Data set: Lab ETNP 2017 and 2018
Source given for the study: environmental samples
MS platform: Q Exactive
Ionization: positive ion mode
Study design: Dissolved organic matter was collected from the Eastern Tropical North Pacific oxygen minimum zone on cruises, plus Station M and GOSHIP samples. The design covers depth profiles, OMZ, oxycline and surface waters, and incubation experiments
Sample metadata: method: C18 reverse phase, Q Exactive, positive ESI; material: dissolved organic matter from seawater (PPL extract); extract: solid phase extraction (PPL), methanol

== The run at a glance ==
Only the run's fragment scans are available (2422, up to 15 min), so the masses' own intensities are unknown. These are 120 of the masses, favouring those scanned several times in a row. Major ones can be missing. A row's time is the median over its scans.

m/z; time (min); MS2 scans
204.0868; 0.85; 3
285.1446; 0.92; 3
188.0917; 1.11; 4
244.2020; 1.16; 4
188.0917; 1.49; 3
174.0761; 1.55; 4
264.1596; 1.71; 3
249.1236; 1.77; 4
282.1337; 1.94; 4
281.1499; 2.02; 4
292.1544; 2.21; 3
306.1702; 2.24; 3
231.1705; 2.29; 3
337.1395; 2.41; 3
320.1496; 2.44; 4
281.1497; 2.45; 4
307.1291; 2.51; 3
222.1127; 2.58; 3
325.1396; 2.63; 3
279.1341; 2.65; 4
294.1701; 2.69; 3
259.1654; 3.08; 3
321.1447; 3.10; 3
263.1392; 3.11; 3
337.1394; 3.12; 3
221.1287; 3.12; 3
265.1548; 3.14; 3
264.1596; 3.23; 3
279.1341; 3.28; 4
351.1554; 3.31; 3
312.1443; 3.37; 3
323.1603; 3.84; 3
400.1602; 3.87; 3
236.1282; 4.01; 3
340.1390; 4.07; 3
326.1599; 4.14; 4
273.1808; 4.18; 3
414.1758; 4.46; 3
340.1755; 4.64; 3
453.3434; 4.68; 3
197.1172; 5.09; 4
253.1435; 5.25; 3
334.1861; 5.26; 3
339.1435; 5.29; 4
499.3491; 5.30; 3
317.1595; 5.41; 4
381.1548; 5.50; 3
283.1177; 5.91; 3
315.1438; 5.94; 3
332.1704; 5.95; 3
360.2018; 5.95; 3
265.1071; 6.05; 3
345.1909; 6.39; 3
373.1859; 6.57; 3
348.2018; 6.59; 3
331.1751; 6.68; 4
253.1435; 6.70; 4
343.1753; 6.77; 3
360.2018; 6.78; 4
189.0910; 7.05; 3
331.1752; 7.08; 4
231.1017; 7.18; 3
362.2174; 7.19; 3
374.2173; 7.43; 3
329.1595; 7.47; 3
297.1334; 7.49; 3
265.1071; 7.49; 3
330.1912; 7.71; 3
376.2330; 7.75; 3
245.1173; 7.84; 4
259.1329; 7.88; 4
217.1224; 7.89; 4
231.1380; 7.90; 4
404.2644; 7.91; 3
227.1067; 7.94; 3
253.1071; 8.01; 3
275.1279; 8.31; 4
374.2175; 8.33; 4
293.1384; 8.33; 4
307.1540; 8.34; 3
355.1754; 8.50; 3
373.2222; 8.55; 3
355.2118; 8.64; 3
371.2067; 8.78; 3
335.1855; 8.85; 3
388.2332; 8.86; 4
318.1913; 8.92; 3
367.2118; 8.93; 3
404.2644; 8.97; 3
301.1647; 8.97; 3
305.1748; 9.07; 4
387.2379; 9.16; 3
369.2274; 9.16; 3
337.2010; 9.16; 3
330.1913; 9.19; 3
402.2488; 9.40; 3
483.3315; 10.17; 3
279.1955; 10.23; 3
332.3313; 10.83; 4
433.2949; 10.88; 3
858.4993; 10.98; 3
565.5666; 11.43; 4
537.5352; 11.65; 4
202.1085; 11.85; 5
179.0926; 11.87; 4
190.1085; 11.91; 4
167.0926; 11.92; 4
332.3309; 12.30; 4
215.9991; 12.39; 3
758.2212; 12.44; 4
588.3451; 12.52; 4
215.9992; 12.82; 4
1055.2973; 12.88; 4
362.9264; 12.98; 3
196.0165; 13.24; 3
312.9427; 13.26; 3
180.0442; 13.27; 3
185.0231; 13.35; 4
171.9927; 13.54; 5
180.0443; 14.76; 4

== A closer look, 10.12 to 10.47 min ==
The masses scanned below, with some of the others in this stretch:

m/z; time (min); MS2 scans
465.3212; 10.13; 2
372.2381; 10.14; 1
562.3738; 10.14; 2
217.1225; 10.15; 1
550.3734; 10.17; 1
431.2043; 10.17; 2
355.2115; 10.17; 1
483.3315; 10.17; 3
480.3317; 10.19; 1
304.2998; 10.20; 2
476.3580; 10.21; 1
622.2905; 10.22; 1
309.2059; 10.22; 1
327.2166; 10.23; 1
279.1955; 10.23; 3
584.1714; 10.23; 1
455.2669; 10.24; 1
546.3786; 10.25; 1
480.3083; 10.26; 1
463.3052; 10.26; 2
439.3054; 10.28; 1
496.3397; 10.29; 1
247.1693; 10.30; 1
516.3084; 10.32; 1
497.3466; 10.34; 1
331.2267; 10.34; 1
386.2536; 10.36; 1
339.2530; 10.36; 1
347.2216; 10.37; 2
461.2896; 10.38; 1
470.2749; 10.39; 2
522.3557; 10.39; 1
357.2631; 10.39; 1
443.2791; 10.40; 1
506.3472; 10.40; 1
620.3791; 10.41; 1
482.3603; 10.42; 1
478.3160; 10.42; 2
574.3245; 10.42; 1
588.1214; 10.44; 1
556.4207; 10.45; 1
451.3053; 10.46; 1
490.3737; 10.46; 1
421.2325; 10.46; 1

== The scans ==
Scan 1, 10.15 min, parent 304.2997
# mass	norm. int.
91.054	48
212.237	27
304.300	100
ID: [M]+ of C21H38N: Benzododecinium, CCCCCCCCCCCC[N+](C)(C)Cc1ccccc1, or an isomer much like it. (p = 0.97).
Assigned peaks:
  304.300 = C21H38N+ precursor
  212.237 = C14H30N+
  91.054 = C7H7+

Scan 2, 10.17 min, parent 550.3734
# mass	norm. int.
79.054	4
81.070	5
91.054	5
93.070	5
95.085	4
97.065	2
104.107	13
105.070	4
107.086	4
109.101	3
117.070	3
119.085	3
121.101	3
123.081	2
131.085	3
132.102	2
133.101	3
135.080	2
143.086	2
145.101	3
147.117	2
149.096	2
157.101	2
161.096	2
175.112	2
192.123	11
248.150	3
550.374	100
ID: Ion formula probably C31H52NO7+. (p = 0.76).
Assigned peaks:
  550.374 = C31H52NO7+ precursor
  248.150 = C11H22NO5+
  192.123 = C8H18NO4+
  175.112 = C12H15O+
  161.096 = C11H13O+
  157.101 = C12H13+
  149.096 = C10H13O+
  147.117 = C11H15+
  145.101 = C11H13+
  143.086 = C11H11+
  135.080 = C9H11O+
  133.101 = C10H13+
  132.102 = C6H14NO2+
  131.085 = C10H11+
  123.081 = C8H11O+
  121.101 = C9H13+
  119.085 = C9H11+
  117.070 = C9H9+
  109.101 = C8H13+
  107.086 = C8H11+
  105.070 = C8H9+
  104.107 = C5H14NO+
  97.065 = C6H9O+
  95.085 = C7H11+
  93.070 = C7H9+
  91.054 = C7H7+
  81.070 = C6H9+
  79.054 = C6H7+

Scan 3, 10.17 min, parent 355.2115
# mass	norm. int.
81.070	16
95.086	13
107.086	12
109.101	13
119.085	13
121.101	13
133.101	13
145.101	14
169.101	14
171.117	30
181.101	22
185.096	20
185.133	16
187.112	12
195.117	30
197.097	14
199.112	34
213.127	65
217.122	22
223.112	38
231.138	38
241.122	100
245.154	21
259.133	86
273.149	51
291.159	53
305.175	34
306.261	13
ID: Likely formula C19H30O6 ([M+H]+, ion C19H31O6+). (p = 0.73).
Assigned peaks:
  305.175 = C18H25O4+
  291.159 = C17H23O4+
  273.149 = C17H21O3+
  259.133 = C16H19O3+
  245.154 = C16H21O2+
  241.122 = C16H17O2+
  223.112 = C16H15O+
  195.117 = C15H15+
  187.112 = C13H15O+
  185.133 = C14H17+
  185.096 = C13H13O+
  181.101 = C14H13+
  171.117 = C13H15+
  169.101 = C13H13+
  145.101 = C11H13+
  133.101 = C10H13+
  121.101 = C9H13+
  119.085 = C9H11+
  109.101 = C8H13+
  107.086 = C8H11+
  95.086 = C7H11+
  81.070 = C6H9+

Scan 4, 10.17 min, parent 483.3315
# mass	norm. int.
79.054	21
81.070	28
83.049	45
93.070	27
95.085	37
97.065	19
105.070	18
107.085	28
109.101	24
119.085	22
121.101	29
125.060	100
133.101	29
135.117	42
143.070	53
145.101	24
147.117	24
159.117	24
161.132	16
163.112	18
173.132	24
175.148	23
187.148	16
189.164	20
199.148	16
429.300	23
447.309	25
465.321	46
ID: Ion formula C27H47O7+; adduct and structure open. (p = 0.99).
Assigned peaks:
  465.321 = C27H45O6+
  447.309 = C27H43O5+
  429.300 = C27H41O4+
  199.148 = C15H19+
  189.164 = C14H21+
  187.148 = C14H19+
  175.148 = C13H19+
  173.132 = C13H17+
  163.112 = C11H15O+
  161.132 = C12H17+
  159.117 = C12H15+
  147.117 = C11H15+
  145.101 = C11H13+
  143.070 = C7H11O3+
  135.117 = C10H15+
  133.101 = C10H13+
  125.060 = C7H9O2+
  121.101 = C9H13+
  119.085 = C9H11+
  109.101 = C8H13+
  107.085 = C8H11+
  105.070 = C8H9+
  97.065 = C6H9O+
  95.085 = C7H11+
  93.070 = C7H9+
  83.049 = C5H7O+
  81.070 = C6H9+
  79.054 = C6H7+

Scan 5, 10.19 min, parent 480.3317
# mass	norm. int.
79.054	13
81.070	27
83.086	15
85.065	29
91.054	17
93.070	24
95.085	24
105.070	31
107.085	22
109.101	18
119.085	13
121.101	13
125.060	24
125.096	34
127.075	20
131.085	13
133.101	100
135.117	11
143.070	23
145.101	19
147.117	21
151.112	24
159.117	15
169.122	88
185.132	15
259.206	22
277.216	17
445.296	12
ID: Ion formula C27H46NO6+; adduct and structure open. (p = 1.00).
Assigned peaks:
  445.296 = C27H41O5+
  277.216 = C18H29O2+
  259.206 = C18H27O+
  185.132 = C14H17+
  169.122 = C10H17O2+
  159.117 = C12H15+
  151.112 = C10H15O+
  147.117 = C11H15+
  145.101 = C11H13+
  143.070 = C7H11O3+
  135.117 = C10H15+
  133.101 = C10H13+
  131.085 = C10H11+
  127.075 = C7H11O2+
  125.096 = C8H13O+
  125.060 = C7H9O2+
  121.101 = C9H13+
  119.085 = C9H11+
  109.101 = C8H13+
  107.085 = C8H11+
  105.070 = C8H9+
  95.085 = C7H11+
  93.070 = C7H9+
  91.054 = C7H7+
  85.065 = C5H9O+
  83.086 = C6H11+
  81.070 = C6H9+
  79.054 = C6H7+

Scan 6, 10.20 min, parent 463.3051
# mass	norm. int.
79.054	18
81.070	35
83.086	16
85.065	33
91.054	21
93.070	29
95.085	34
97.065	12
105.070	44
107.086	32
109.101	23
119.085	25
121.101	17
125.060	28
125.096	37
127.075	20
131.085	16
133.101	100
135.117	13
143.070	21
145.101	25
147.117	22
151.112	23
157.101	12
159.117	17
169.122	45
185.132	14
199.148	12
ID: Ion formula C27H43O6+; adduct and structure open. (p = 1.00).
Assigned peaks:
  199.148 = C15H19+
  185.132 = C14H17+
  169.122 = C10H17O2+
  159.117 = C12H15+
  157.101 = C12H13+
  151.112 = C10H15O+
  147.117 = C11H15+
  145.101 = C11H13+
  143.070 = C7H11O3+
  135.117 = C10H15+
  133.101 = C10H13+
  131.085 = C10H11+
  127.075 = C7H11O2+
  125.096 = C8H13O+
  125.060 = C7H9O2+
  121.101 = C9H13+
  119.085 = C9H11+
  109.101 = C8H13+
  107.086 = C8H11+
  105.070 = C8H9+
  97.065 = C6H9O+
  95.085 = C7H11+
  93.070 = C7H9+
  91.054 = C7H7+
  85.065 = C5H9O+
  83.086 = C6H11+
  81.070 = C6H9+
  79.054 = C6H7+

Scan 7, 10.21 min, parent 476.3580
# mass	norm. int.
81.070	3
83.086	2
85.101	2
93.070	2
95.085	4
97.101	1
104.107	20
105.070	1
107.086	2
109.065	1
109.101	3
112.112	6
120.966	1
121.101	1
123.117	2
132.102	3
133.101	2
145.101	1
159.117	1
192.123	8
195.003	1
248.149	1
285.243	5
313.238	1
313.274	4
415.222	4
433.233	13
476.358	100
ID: Ion formula probably C25H50NO7+. This scan alone may not settle the call. (p = 0.69).
Assigned peaks:
  476.358 = C25H50NO7+ precursor
  313.274 = C19H37O3+
  313.238 = C18H33O4+
  285.243 = C17H33O3+
  248.149 = C11H22NO5+
  192.123 = C8H18NO4+
  159.117 = C12H15+
  145.101 = C11H13+
  133.101 = C10H13+
  132.102 = C6H14NO2+
  123.117 = C9H15+
  121.101 = C9H13+
  112.112 = C7H14N+
  109.101 = C8H13+
  109.065 = C7H9O+
  107.086 = C8H11+
  105.070 = C8H9+
  104.107 = C5H14NO+
  97.101 = C7H13+
  95.085 = C7H11+
  93.070 = C7H9+
  85.101 = C6H13+
  83.086 = C6H11+
  81.070 = C6H9+
Ranked candidates for C25H49NO7 [M+H]+:
  CCCCCCCCCCCCCCC(=O)OCC(O)COC(OCC[N+](C)(C)C)C(=O)[O-] 17%
  something else 83%

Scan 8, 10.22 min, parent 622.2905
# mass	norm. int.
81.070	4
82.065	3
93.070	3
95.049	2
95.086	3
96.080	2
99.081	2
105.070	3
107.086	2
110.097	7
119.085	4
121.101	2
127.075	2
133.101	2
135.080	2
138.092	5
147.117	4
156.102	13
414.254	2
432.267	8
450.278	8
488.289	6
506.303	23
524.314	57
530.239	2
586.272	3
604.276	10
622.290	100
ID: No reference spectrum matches. Formula: undetermined. Neutral losses: H3PO4 to 524.314. By mass alone: 156.102 C8H14NO2+, 147.117 C11H15+, 138.092 C8H12NO+, 119.085 C9H11+, 110.097 C7H12N+, 93.070 C7H9+, 82.065 C5H8N+, 81.070 C6H9+.

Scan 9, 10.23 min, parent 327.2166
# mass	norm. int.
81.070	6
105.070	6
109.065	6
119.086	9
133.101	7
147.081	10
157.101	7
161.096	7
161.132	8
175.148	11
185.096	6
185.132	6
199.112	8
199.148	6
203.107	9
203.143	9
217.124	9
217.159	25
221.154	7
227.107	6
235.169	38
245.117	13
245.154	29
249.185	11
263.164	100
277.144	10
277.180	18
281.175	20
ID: Likely formula C18H30O5 ([M+H]+, ion C18H31O5+). (p = 0.95).
Assigned peaks:
  281.175 = C16H25O4+
  277.180 = C17H25O3+
  263.164 = C16H23O3+
  249.185 = C16H25O2+
  245.154 = C16H21O2+
  235.169 = C15H23O2+
  221.154 = C14H21O2+
  217.159 = C15H21O+
  199.148 = C15H19+
  175.148 = C13H19+
  161.132 = C12H17+
  161.096 = C11H13O+
  157.101 = C12H13+
  147.081 = C10H11O+
  133.101 = C10H13+
  119.086 = C9H11+
  109.065 = C7H9O+
  105.070 = C8H9+
  81.070 = C6H9+

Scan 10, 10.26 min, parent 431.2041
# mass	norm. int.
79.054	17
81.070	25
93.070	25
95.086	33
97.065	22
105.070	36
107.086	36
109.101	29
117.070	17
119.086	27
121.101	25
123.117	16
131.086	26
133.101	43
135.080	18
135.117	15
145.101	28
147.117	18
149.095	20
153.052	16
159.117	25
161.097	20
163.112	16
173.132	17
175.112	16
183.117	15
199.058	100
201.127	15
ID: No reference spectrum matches. Ranked ion formulas (unconfirmed): C22H32NaO7+ 0.35. By mass alone: 173.132 C13H17+, 163.112 C11H15O+, 159.117 C12H15+, 147.117 C11H15+, 135.117 C10H15+, 135.080 C9H11O+, 133.101 C10H13+, 131.086 C10H11+, 123.117 C9H15+, 121.101 C9H13+, 119.086 C9H11+, 117.070 C9H9+, 109.101 C8H13+, 107.086 C8H11+, 105.070 C8H9+, 97.065 C6H9O+, 95.086 C7H11+, 93.070 C7H9+, 81.070 C6H9+, 79.054 C6H7+.

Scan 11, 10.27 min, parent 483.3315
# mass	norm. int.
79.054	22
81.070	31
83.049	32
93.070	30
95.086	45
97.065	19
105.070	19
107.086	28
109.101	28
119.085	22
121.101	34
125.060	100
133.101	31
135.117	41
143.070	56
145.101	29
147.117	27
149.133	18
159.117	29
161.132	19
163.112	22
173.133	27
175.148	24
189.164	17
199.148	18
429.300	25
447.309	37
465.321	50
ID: Ion formula C27H47O7+; adduct and structure open. (p = 0.99).
Assigned peaks:
  465.321 = C27H45O6+
  447.309 = C27H43O5+
  429.300 = C27H41O4+
  199.148 = C15H19+
  189.164 = C14H21+
  175.148 = C13H19+
  173.133 = C13H17+
  163.112 = C11H15O+
  161.132 = C12H17+
  159.117 = C12H15+
  149.133 = C11H17+
  147.117 = C11H15+
  145.101 = C11H13+
  143.070 = C7H11O3+
  135.117 = C10H15+
  133.101 = C10H13+
  125.060 = C7H9O2+
  121.101 = C9H13+
  119.085 = C9H11+
  109.101 = C8H13+
  107.086 = C8H11+
  105.070 = C8H9+
  97.065 = C6H9O+
  95.086 = C7H11+
  93.070 = C7H9+
  83.049 = C5H7O+
  81.070 = C6H9+
  79.054 = C6H7+

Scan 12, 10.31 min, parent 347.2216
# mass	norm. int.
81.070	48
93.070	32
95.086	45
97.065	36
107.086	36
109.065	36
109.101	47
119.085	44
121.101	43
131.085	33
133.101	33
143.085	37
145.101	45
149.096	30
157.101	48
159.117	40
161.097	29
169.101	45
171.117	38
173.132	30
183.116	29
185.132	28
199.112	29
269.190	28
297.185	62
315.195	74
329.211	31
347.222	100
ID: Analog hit: 9-hydroxy-1,4a-dimethyl-7-propan-2-yl-2,3,4,9,10,10a-hexahydrophenanthrene-1-carboxylic acid | CC(C)c1ccc2c(c1)C(O)CC1C(C)(C(=O)O)CCCC21C | [M+H]+ | delta +30.0106 | +CH2O. Likely C21H30O4, observed as [M+H]+. Treat the relationship as a lead only.
Assigned peaks:
  347.222 = C21H31O4+ precursor
  199.112 = C14H15O+
  185.132 = C14H17+
  183.116 = C14H15+
  173.132 = C13H17+
  171.117 = C13H15+
  169.101 = C13H13+
  161.097 = C11H13O+
  159.117 = C12H15+
  157.101 = C12H13+
  149.096 = C10H13O+
  145.101 = C11H13+
  143.085 = C11H11+
  133.101 = C10H13+
  131.085 = C10H11+
  121.101 = C9H13+
  119.085 = C9H11+
  109.101 = C8H13+
  109.065 = C7H9O+
  107.086 = C8H11+
  97.065 = C6H9O+
  95.086 = C7H11+
  93.070 = C7H9+
  81.070 = C6H9+

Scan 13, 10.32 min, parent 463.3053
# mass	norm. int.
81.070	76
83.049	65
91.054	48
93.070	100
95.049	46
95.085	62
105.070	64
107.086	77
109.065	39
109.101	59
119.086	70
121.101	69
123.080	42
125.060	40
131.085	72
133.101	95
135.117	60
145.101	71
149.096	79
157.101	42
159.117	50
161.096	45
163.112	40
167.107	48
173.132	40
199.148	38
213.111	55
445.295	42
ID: Ion formula C27H43O6+; adduct and structure open. (p = 1.00).
Assigned peaks:
  445.295 = C27H41O5+
  199.148 = C15H19+
  173.132 = C13H17+
  167.107 = C10H15O2+
  163.112 = C11H15O+
  161.096 = C11H13O+
  159.117 = C12H15+
  157.101 = C12H13+
  149.096 = C10H13O+
  145.101 = C11H13+
  135.117 = C10H15+
  133.101 = C10H13+
  131.085 = C10H11+
  125.060 = C7H9O2+
  123.080 = C8H11O+
  121.101 = C9H13+
  119.086 = C9H11+
  109.101 = C8H13+
  109.065 = C7H9O+
  107.086 = C8H11+
  105.070 = C8H9+
  95.085 = C7H11+
  95.049 = C6H7O+
  93.070 = C7H9+
  91.054 = C7H7+
  83.049 = C5H7O+
  81.070 = C6H9+

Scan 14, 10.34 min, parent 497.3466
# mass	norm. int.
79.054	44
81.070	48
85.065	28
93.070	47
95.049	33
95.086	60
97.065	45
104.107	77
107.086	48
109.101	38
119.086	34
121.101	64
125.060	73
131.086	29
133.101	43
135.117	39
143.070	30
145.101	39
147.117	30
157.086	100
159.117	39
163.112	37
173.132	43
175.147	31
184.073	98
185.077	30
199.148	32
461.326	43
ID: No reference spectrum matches. Formula: undetermined. Neutral losses: 2 H2O to 461.326. By mass alone: 173.132 C13H17+, 163.112 C11H15O+, 159.117 C12H15+, 157.086 C8H13O3+, 147.117 C11H15+, 145.101 C11H13+, 143.070 C7H11O3+, 135.117 C10H15+, 133.101 C10H13+, 131.086 C10H11+, 125.060 C7H9O2+, 121.101 C9H13+, 119.086 C9H11+, 109.101 C8H13+, 107.086 C8H11+, 104.107 C5H14NO+, 97.065 C6H9O+, 95.086 C7H11+, 95.049 C6H7O+, 93.070 C7H9+, 85.065 C5H9O+, 81.070 C6H9+, 79.054 C6H7+. Often a marker: 104.107 (choline); isomers are possible.

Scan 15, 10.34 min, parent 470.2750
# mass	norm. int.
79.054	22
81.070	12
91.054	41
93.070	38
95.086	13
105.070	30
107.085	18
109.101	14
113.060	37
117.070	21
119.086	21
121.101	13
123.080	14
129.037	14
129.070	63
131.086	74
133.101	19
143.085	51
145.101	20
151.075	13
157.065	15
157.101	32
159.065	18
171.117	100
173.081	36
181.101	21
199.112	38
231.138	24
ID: Likely formula C24H36O8 ([M+NH4]+, ion C24H40NO8+). (p = 0.98).
Assigned peaks:
  231.138 = C15H19O2+
  199.112 = C14H15O+
  181.101 = C14H13+
  173.081 = C8H13O4+
  171.117 = C13H15+
  159.065 = C7H11O4+
  157.101 = C12H13+
  157.065 = C11H9O+
  151.075 = C9H11O2+
  145.101 = C11H13+
  143.085 = C11H11+
  133.101 = C10H13+
  131.086 = C10H11+
  129.070 = C10H9+
  123.080 = C8H11O+
  121.101 = C9H13+
  119.086 = C9H11+
  117.070 = C9H9+
  113.060 = C6H9O2+
  109.101 = C8H13+
  107.085 = C8H11+
  105.070 = C8H9+
  95.086 = C7H11+
  93.070 = C7H9+
  91.054 = C7H7+
  81.070 = C6H9+
  79.054 = C6H7+

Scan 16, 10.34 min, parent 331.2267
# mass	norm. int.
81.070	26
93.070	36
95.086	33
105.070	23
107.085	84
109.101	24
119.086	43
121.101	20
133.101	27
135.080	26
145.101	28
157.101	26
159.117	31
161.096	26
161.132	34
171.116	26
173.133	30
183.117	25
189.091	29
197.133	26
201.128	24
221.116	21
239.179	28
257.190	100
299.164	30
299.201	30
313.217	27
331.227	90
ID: Ion formula C21H31O3+; adduct and structure open. (p = 1.00).
Assigned peaks:
  331.227 = C21H31O3+ precursor
  313.217 = C21H29O2+
  299.201 = C20H27O2+
  257.190 = C18H25O+
  239.179 = C18H23+
  221.116 = C13H17O3+
  201.128 = C14H17O+
  197.133 = C15H17+
  189.091 = C12H13O2+
  183.117 = C14H15+
  173.133 = C13H17+
  171.116 = C13H15+
  161.132 = C12H17+
  161.096 = C11H13O+
  159.117 = C12H15+
  157.101 = C12H13+
  145.101 = C11H13+
  135.080 = C9H11O+
  133.101 = C10H13+
  121.101 = C9H13+
  119.086 = C9H11+
  109.101 = C8H13+
  107.085 = C8H11+
  105.070 = C8H9+
  95.086 = C7H11+
  93.070 = C7H9+
  81.070 = C6H9+

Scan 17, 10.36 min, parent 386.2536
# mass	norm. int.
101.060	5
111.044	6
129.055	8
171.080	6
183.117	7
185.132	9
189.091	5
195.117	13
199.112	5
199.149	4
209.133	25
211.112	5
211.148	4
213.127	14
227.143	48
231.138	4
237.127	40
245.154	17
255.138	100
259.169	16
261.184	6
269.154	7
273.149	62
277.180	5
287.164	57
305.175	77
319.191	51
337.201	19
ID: Likely formula C20H32O6 ([M+NH4]+, ion C20H36NO6+). (p = 0.91).
Assigned peaks:
  337.201 = C19H29O5+
  319.191 = C19H27O4+
  305.175 = C18H25O4+
  287.164 = C18H23O3+
  277.180 = C17H25O3+
  273.149 = C17H21O3+
  269.154 = C18H21O2+
  261.184 = C17H25O2+
  259.169 = C17H23O2+
  255.138 = C17H19O2+
  211.148 = C16H19+
  211.112 = C15H15O+
  209.133 = C16H17+
  199.149 = C15H19+
  199.112 = C14H15O+
  195.117 = C15H15+
  189.091 = C12H13O2+
  185.132 = C14H17+
  183.117 = C14H15+
  171.080 = C12H11O+
  129.055 = C6H9O3+
  111.044 = C6H7O2+
  101.060 = C5H9O2+

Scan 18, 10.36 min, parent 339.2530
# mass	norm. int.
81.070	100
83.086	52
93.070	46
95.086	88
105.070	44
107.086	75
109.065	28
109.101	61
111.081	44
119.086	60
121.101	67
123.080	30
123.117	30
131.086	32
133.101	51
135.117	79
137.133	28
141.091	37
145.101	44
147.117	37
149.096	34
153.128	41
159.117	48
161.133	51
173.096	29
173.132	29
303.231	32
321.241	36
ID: Likely formula C20H34O4 ([M+H]+, ion C20H35O4+). (p = 0.83).
Assigned peaks:
  303.231 = C20H31O2+
  173.132 = C13H17+
  173.096 = C12H13O+
  161.133 = C12H17+
  159.117 = C12H15+
  153.128 = C10H17O+
  149.096 = C10H13O+
  147.117 = C11H15+
  145.101 = C11H13+
  141.091 = C8H13O2+
  137.133 = C10H17+
  135.117 = C10H15+
  133.101 = C10H13+
  131.086 = C10H11+
  123.117 = C9H15+
  123.080 = C8H11O+
  121.101 = C9H13+
  119.086 = C9H11+
  111.081 = C7H11O+
  109.101 = C8H13+
  109.065 = C7H9O+
  107.086 = C8H11+
  105.070 = C8H9+
  95.086 = C7H11+
  93.070 = C7H9+
  83.086 = C6H11+
  81.070 = C6H9+

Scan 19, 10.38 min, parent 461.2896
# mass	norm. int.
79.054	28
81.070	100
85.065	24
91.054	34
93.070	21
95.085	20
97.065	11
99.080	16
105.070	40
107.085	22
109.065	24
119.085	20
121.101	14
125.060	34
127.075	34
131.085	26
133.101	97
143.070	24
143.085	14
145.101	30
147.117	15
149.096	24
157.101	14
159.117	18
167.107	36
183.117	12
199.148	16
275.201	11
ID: Ion formula C27H41O6+; adduct and structure open. (p = 1.00).
Assigned peaks:
  275.201 = C18H27O2+
  199.148 = C15H19+
  183.117 = C14H15+
  167.107 = C10H15O2+
  159.117 = C12H15+
  157.101 = C12H13+
  149.096 = C10H13O+
  147.117 = C11H15+
  145.101 = C11H13+
  143.085 = C11H11+
  143.070 = C7H11O3+
  133.101 = C10H13+
  131.085 = C10H11+
  127.075 = C7H11O2+
  125.060 = C7H9O2+
  121.101 = C9H13+
  119.085 = C9H11+
  109.065 = C7H9O+
  107.085 = C8H11+
  105.070 = C8H9+
  99.080 = C6H11O+
  97.065 = C6H9O+
  95.085 = C7H11+
  93.070 = C7H9+
  91.054 = C7H7+
  85.065 = C5H9O+
  81.070 = C6H9+
  79.054 = C6H7+

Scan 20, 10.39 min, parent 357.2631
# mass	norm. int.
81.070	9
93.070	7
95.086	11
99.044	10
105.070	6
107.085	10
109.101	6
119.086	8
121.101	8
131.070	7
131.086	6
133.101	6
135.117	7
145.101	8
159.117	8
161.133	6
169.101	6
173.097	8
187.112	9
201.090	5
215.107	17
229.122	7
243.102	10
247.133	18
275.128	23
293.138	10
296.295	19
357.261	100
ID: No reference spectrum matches. Formula: undetermined. By mass alone: 161.133 C12H17+, 159.117 C12H15+, 145.101 C11H13+, 135.117 C10H15+, 131.086 C10H11+, 131.070 C6H11O3+, 121.101 C9H13+, 119.086 C9H11+, 109.101 C8H13+, 107.085 C8H11+, 105.070 C8H9+, 99.044 C5H7O2+, 95.086 C7H11+, 93.070 C7H9+, 81.070 C6H9+.

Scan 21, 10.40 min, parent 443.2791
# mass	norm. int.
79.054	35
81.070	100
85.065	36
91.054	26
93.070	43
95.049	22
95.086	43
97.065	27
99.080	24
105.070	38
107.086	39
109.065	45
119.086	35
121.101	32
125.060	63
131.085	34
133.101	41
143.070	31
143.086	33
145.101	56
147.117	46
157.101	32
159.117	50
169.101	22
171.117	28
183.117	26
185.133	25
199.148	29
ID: Ion formula C27H39O5+; adduct and structure open. (p = 1.00).
Assigned peaks:
  199.148 = C15H19+
  185.133 = C14H17+
  183.117 = C14H15+
  171.117 = C13H15+
  169.101 = C13H13+
  159.117 = C12H15+
  157.101 = C12H13+
  147.117 = C11H15+
  145.101 = C11H13+
  143.086 = C11H11+
  143.070 = C7H11O3+
  133.101 = C10H13+
  131.085 = C10H11+
  125.060 = C7H9O2+
  121.101 = C9H13+
  119.086 = C9H11+
  109.065 = C7H9O+
  107.086 = C8H11+
  105.070 = C8H9+
  99.080 = C6H11O+
  97.065 = C6H9O+
  95.086 = C7H11+
  95.049 = C6H7O+
  93.070 = C7H9+
  91.054 = C7H7+
  85.065 = C5H9O+
  81.070 = C6H9+
  79.054 = C6H7+

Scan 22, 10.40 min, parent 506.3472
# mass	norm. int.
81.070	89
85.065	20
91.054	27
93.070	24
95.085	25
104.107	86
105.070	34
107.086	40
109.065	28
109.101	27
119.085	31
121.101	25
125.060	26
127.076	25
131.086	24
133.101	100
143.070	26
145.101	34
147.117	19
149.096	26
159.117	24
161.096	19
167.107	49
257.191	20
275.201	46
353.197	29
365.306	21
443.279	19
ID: Ion formula probably C29H48NO6+. (p = 0.83).
Assigned peaks:
  443.279 = C27H39O5+
  365.306 = C23H41O3+
  353.197 = C19H29O6+
  275.201 = C18H27O2+
  257.191 = C18H25O+
  167.107 = C10H15O2+
  161.096 = C11H13O+
  159.117 = C12H15+
  149.096 = C10H13O+
  147.117 = C11H15+
  145.101 = C11H13+
  143.070 = C7H11O3+
  133.101 = C10H13+
  131.086 = C10H11+
  127.076 = C7H11O2+
  125.060 = C7H9O2+
  121.101 = C9H13+
  119.085 = C9H11+
  109.101 = C8H13+
  109.065 = C7H9O+
  107.086 = C8H11+
  105.070 = C8H9+
  104.107 = C5H14NO+
  95.085 = C7H11+
  93.070 = C7H9+
  91.054 = C7H7+
  85.065 = C5H9O+
  81.070 = C6H9+

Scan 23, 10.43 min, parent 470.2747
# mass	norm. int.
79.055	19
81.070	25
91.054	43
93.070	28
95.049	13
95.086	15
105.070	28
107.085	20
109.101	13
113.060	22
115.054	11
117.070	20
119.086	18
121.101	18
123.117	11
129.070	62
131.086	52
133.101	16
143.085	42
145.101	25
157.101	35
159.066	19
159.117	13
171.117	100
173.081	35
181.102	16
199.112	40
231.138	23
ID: Likely formula C24H36O8 ([M+NH4]+, ion C24H40NO8+). (p = 0.98).
Assigned peaks:
  231.138 = C15H19O2+
  199.112 = C14H15O+
  181.102 = C14H13+
  173.081 = C8H13O4+
  171.117 = C13H15+
  159.117 = C12H15+
  159.066 = C7H11O4+
  157.101 = C12H13+
  145.101 = C11H13+
  143.085 = C11H11+
  133.101 = C10H13+
  131.086 = C10H11+
  129.070 = C10H9+
  123.117 = C9H15+
  121.101 = C9H13+
  119.086 = C9H11+
  117.070 = C9H9+
  115.054 = C9H7+
  113.060 = C6H9O2+
  109.101 = C8H13+
  107.085 = C8H11+
  105.070 = C8H9+
  95.086 = C7H11+
  95.049 = C6H7O+
  93.070 = C7H9+
  91.054 = C7H7+
  81.070 = C6H9+
  79.055 = C6H7+

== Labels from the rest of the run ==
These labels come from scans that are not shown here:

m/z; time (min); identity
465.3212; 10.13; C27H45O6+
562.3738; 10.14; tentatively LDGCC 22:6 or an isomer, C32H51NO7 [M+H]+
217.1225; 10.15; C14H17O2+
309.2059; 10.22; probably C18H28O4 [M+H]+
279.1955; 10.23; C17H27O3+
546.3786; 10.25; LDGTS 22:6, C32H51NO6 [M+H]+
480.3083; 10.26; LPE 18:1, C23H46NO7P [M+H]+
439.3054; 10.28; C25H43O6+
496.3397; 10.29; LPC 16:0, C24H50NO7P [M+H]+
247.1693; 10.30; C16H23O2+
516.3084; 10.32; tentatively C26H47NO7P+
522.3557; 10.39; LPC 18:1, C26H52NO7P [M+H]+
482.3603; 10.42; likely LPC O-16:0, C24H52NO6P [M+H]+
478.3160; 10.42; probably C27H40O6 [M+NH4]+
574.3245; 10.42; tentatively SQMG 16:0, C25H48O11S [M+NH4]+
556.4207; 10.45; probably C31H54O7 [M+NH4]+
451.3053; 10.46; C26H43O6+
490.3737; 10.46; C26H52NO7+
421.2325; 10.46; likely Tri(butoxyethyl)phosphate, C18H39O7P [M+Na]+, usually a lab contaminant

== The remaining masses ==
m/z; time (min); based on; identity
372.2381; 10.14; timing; probably [M+NH4]+ of the molecule that gives 355.2115 (C19H30O6)
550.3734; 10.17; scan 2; tentatively C31H52NO7+
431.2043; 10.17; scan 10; unknown
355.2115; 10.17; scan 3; probably C19H30O6 [M+H]+
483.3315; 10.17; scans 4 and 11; C27H47O7+
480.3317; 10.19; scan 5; C27H46NO6+
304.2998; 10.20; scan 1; Benzododecinium or an isomer, C21H38N [M]+, usually a lab contaminant
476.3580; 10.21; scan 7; tentatively C25H50NO7+
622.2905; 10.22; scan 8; unknown
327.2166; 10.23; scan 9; probably C18H30O5 [M+H]+
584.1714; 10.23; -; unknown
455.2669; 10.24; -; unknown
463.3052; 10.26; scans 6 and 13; C27H43O6+
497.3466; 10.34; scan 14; unknown
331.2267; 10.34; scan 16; C21H31O3+
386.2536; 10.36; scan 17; probably C20H32O6 [M+NH4]+
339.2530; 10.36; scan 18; probably C20H34O4 [M+H]+
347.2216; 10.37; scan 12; probably C21H30O4 [M+H]+
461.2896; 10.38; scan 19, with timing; probably [M+H]+ of the molecule that gives 478.3160 (C27H40O6)
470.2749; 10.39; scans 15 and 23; probably C24H36O8 [M+NH4]+
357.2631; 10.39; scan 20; unknown
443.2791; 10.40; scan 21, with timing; probably [M+H-H2O]+ of the molecule that gives 478.3160 (C27H40O6)
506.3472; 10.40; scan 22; tentatively C29H48NO6+
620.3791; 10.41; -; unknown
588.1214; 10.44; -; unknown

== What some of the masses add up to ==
- At 10.17 min, 2 masses probably come from one molecule, C19H30O6: 355.2115 [M+H]+ and 372.2381 [M+NH4]+.
- At 10.42 min, 3 masses probably come from one molecule, C27H40O6: 478.3160 [M+NH4]+, 461.2896 [M+H]+ and 443.2791 [M+H-H2O]+.